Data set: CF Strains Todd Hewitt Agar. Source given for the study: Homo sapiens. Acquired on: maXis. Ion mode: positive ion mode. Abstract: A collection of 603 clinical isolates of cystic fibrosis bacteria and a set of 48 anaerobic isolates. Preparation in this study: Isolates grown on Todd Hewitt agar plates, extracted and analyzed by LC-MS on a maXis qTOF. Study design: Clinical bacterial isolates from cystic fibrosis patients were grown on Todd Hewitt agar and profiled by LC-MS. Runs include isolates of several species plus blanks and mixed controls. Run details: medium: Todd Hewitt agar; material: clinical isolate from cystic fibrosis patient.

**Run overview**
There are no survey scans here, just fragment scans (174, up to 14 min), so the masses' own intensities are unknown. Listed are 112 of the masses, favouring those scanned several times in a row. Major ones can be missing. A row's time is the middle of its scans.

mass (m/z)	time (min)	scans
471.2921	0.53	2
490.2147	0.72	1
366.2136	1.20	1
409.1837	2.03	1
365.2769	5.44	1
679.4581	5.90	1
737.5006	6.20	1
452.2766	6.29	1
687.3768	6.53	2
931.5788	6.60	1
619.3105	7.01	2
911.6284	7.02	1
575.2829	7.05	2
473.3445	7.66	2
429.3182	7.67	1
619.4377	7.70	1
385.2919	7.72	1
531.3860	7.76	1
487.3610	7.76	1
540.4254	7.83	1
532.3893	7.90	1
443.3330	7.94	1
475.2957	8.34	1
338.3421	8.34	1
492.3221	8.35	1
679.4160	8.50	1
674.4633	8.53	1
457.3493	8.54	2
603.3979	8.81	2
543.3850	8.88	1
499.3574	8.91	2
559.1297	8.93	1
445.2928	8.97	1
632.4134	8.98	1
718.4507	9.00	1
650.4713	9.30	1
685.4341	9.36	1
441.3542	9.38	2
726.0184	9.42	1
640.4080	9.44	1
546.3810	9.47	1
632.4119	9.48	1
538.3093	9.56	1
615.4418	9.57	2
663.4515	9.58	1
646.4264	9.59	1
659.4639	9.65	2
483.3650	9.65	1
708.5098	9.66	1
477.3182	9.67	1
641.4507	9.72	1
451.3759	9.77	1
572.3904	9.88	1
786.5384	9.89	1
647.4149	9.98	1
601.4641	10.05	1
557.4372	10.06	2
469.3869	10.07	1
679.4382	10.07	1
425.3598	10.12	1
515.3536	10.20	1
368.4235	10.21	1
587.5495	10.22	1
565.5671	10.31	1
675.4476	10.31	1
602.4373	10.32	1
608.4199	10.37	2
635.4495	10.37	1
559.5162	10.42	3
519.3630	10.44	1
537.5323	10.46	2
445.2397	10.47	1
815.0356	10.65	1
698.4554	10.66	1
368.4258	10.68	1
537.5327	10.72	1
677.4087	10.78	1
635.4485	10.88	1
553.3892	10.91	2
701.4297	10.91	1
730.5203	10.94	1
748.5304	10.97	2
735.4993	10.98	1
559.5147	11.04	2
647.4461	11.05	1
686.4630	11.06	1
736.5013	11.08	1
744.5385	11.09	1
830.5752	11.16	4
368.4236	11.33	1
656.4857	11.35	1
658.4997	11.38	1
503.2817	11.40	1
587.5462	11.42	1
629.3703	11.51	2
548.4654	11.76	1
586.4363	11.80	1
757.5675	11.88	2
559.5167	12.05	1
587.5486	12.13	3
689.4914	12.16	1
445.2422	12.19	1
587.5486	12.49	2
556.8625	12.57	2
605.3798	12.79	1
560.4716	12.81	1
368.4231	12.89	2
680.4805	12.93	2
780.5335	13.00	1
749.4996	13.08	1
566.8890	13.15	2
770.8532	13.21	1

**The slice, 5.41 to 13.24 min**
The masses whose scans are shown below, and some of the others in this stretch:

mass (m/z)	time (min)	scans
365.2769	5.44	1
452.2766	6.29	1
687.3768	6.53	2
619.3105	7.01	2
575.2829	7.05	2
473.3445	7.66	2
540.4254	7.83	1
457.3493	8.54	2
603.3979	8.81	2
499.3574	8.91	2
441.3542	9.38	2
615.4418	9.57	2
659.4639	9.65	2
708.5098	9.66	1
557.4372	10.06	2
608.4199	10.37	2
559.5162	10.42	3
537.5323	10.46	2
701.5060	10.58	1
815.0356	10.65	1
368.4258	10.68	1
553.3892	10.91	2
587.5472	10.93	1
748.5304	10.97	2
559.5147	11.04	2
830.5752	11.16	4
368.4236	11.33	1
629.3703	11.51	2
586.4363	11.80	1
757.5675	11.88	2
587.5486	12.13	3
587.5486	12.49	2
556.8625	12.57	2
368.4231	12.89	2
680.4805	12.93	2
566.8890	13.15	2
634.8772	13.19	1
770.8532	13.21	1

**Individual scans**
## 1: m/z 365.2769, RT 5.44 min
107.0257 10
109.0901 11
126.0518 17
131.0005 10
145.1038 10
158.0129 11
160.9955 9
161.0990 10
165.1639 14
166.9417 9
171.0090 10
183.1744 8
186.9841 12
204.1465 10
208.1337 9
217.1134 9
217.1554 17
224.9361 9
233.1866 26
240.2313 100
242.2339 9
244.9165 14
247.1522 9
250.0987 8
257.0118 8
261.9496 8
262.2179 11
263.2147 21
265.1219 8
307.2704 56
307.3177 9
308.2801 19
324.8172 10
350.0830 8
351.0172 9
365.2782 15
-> [M+Na]+ of C19H38N2O3: Lauramidopropyl betaine, CCCCCCCCCCCC(=O)NCCC[N+](C)(C)CC(=O)[O-], or an isomer much like it. Estimated probability 1.00.
Peaks: 126.0518 C4H9NNaO2+; 165.1639 C12H21+; 183.1744 C12H23O+; 240.2313 C15H30NO+; 262.2179 C17H28NO+; 307.2704 C17H36N2NaO+ (loss of C2H2O2); 365.2782 C19H38N2NaO3+ (precursor)

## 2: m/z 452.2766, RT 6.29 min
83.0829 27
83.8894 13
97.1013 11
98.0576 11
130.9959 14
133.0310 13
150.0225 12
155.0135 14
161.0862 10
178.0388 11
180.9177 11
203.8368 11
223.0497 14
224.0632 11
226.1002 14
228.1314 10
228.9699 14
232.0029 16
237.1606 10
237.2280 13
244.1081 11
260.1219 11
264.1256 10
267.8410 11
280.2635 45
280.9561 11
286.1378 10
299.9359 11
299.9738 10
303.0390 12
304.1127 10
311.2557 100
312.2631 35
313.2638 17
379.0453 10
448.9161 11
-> [M+H]+ of LPE 16:1, C21H42NO7P (rule-based lipid annotation). Double-bond position and branching are not determined.
Peaks: 97.1013 C7H13+; 223.0497 C11H12O3P+; 237.1606 C11H26O3P+; 244.1081 C11H19NO3P+; 280.2635 C18H34NO+; 311.2557 C19H35O3+

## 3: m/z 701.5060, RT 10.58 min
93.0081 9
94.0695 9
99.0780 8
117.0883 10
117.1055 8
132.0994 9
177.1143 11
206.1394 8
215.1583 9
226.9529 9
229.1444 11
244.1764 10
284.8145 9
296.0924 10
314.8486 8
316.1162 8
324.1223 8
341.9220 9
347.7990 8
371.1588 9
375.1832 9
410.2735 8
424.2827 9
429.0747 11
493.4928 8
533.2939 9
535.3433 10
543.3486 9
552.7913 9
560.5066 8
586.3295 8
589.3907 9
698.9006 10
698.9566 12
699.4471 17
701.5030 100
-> Best ion formula, uncertain: C39H74O8P+. This ion alone may not settle the call.

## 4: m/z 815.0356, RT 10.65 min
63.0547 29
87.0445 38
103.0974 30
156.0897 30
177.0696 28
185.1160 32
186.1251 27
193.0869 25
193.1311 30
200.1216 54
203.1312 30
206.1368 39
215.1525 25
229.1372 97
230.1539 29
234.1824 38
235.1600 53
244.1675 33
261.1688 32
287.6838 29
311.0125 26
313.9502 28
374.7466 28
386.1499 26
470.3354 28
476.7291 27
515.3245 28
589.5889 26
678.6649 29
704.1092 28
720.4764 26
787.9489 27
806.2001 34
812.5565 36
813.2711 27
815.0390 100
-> Low-mass fragments fit 103.0974 C3H11N4+, 87.0445 C4H7O2+.

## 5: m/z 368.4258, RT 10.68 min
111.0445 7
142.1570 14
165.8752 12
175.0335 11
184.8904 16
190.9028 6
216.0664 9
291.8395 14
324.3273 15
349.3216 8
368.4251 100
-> Best ion formula, uncertain: C25H54N+.

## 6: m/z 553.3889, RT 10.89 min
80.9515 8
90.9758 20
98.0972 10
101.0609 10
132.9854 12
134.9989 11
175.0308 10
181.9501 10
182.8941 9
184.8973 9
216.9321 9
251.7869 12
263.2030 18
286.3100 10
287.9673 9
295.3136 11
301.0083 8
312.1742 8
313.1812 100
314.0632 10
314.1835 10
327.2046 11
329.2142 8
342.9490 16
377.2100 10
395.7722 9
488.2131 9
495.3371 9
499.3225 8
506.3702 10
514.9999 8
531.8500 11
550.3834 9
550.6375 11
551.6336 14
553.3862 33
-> Best ion formula, uncertain: C33H54NaO5+. A better scan would help confirm this.

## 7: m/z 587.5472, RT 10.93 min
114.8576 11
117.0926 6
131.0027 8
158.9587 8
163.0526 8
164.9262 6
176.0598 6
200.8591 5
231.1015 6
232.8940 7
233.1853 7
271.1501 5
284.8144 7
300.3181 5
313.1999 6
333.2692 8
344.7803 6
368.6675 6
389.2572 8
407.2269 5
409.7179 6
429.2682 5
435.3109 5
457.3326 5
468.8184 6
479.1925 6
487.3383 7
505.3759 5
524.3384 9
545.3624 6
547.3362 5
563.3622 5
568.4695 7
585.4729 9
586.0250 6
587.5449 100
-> Best ion formula, uncertain: C36H72N2NaO2+. This ion alone may not settle the call.

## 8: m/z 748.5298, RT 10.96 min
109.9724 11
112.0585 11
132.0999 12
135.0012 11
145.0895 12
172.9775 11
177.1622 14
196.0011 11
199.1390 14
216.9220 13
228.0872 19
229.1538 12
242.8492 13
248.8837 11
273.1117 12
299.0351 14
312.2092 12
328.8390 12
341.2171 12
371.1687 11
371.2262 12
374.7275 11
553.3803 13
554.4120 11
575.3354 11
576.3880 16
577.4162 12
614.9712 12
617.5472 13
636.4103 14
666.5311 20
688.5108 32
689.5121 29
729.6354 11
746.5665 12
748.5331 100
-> Best ion formula, uncertain: C41H75NNaO9+. This ion alone may not settle the call. Estimated probability 0.55.
Peaks: 228.0872 C10H14NO5+; 229.1538 C14H22NaO+; 273.1117 C16H17O4+; 341.2171 C15H33O8+; 371.2262 C16H35O9+; 576.3880 C31H55NNaO7+; 636.4103 C33H59NNaO9+; 688.5108 C39H71NNaO7+ (loss of C2H4O2); 748.5331 C41H75NNaO9+ (precursor)

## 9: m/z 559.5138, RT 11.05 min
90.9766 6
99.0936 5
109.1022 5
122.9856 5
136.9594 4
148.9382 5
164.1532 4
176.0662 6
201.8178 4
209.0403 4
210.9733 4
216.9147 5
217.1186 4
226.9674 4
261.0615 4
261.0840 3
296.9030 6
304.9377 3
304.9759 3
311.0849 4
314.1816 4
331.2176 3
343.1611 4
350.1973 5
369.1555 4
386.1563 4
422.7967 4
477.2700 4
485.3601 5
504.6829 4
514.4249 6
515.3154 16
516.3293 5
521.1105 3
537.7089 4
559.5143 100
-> Best ion formula, uncertain: C34H68N2NaO2+. This ion alone may not settle the call.

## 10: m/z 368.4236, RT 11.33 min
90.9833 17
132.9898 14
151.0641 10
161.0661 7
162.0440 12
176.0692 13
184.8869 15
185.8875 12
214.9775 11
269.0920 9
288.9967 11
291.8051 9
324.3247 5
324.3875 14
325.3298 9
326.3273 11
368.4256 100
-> Best ion formula, uncertain: C25H54N+. A better scan would help confirm this. Some main peaks are unassigned, so the spectrum may be mixed.

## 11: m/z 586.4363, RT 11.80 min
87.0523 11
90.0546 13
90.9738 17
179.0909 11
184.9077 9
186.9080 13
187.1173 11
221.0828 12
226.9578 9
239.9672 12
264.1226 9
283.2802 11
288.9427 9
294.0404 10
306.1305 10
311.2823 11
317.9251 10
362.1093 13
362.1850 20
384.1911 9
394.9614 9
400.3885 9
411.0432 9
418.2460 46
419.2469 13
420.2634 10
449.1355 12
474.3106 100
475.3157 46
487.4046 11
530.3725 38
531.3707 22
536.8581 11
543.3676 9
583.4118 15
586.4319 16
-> Best ion formula, uncertain: C38H56N3O2+. Estimated probability 0.72.
Peaks: 90.0546 C3H8NO2+; 362.1850 C22H24N3O2+; 418.2460 C26H32N3O2+; 420.2634 C26H34N3O2+; 474.3106 C30H40N3O2+; 487.4046 C34H51N2+ (loss of C4H5NO2); 530.3725 C34H48N3O2+ (loss of C4H8); 586.4319 C38H56N3O2+ (precursor)

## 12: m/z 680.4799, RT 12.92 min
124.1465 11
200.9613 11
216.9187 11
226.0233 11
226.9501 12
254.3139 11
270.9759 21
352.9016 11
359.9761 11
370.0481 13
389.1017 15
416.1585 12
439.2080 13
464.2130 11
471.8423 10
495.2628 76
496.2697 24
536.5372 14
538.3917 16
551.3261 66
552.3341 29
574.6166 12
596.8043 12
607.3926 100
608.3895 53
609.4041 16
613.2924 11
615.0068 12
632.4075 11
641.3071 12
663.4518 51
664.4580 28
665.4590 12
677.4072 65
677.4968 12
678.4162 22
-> Best ion formula, uncertain: C42H67NO4P+. Estimated probability 0.58.
Peaks: 495.2628 C30H40O4P+; 551.3261 C34H48O4P+; 607.3926 C38H56O4P+ (loss of C4H11N); 608.3895 C37H55NO4P+ (loss of C5H12); 609.4041 C38H58O4P+ (loss of C4H9N); 663.4518 C42H64O4P+ (loss of NH3)

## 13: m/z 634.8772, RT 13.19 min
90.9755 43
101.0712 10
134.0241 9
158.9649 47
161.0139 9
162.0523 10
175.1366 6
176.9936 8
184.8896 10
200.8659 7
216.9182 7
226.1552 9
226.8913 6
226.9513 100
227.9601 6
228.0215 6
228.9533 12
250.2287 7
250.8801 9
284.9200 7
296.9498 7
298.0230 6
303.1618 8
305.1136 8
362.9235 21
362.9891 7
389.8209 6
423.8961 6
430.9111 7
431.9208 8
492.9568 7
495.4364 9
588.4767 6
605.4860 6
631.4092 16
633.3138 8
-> Reads as salt cluster ion. A better scan would help confirm this. Estimated probability 0.78.

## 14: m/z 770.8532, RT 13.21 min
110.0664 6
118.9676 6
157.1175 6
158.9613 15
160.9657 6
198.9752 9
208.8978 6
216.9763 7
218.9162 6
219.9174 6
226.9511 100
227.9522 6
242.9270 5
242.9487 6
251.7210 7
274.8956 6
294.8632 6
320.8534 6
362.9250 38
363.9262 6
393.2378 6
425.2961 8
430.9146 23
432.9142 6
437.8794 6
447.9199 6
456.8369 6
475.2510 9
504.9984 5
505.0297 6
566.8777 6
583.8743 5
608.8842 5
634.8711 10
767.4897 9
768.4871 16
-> Reads as salt cluster ion. A better scan would help confirm this. Estimated probability 0.88.

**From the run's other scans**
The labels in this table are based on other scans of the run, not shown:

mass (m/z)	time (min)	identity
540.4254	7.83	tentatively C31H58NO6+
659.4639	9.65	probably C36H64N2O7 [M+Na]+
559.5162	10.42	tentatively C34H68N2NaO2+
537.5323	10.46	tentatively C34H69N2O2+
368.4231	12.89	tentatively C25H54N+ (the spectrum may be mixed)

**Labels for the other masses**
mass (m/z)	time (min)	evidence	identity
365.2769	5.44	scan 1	Lauramidopropyl betaine or an isomer, C19H38N2O3 [M+Na]+, usually a lab contaminant
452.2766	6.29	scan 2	LPE 16:1, C21H42NO7P [M+H]+
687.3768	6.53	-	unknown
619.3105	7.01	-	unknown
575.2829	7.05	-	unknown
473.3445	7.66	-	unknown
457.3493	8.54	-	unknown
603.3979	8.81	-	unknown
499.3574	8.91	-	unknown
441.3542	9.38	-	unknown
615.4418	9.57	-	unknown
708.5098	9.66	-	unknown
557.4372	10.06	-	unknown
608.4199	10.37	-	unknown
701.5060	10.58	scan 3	tentatively C39H74O8P+
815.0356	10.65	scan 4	unknown
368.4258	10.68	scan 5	tentatively C25H54N+
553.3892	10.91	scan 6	tentatively C33H54NaO5+
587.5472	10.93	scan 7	tentatively C36H72N2NaO2+
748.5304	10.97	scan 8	tentatively C41H75NNaO9+
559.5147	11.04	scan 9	tentatively C34H68N2NaO2+
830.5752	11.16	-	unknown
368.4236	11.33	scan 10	tentatively C25H54N+ (the spectrum may be mixed)
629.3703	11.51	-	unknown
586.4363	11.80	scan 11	tentatively C38H56N3O2+
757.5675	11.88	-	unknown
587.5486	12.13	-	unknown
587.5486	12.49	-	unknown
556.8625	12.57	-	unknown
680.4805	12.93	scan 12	tentatively C42H67NO4P+
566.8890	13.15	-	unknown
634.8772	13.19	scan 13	probably a salt cluster ion
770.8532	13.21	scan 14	probably a salt cluster ion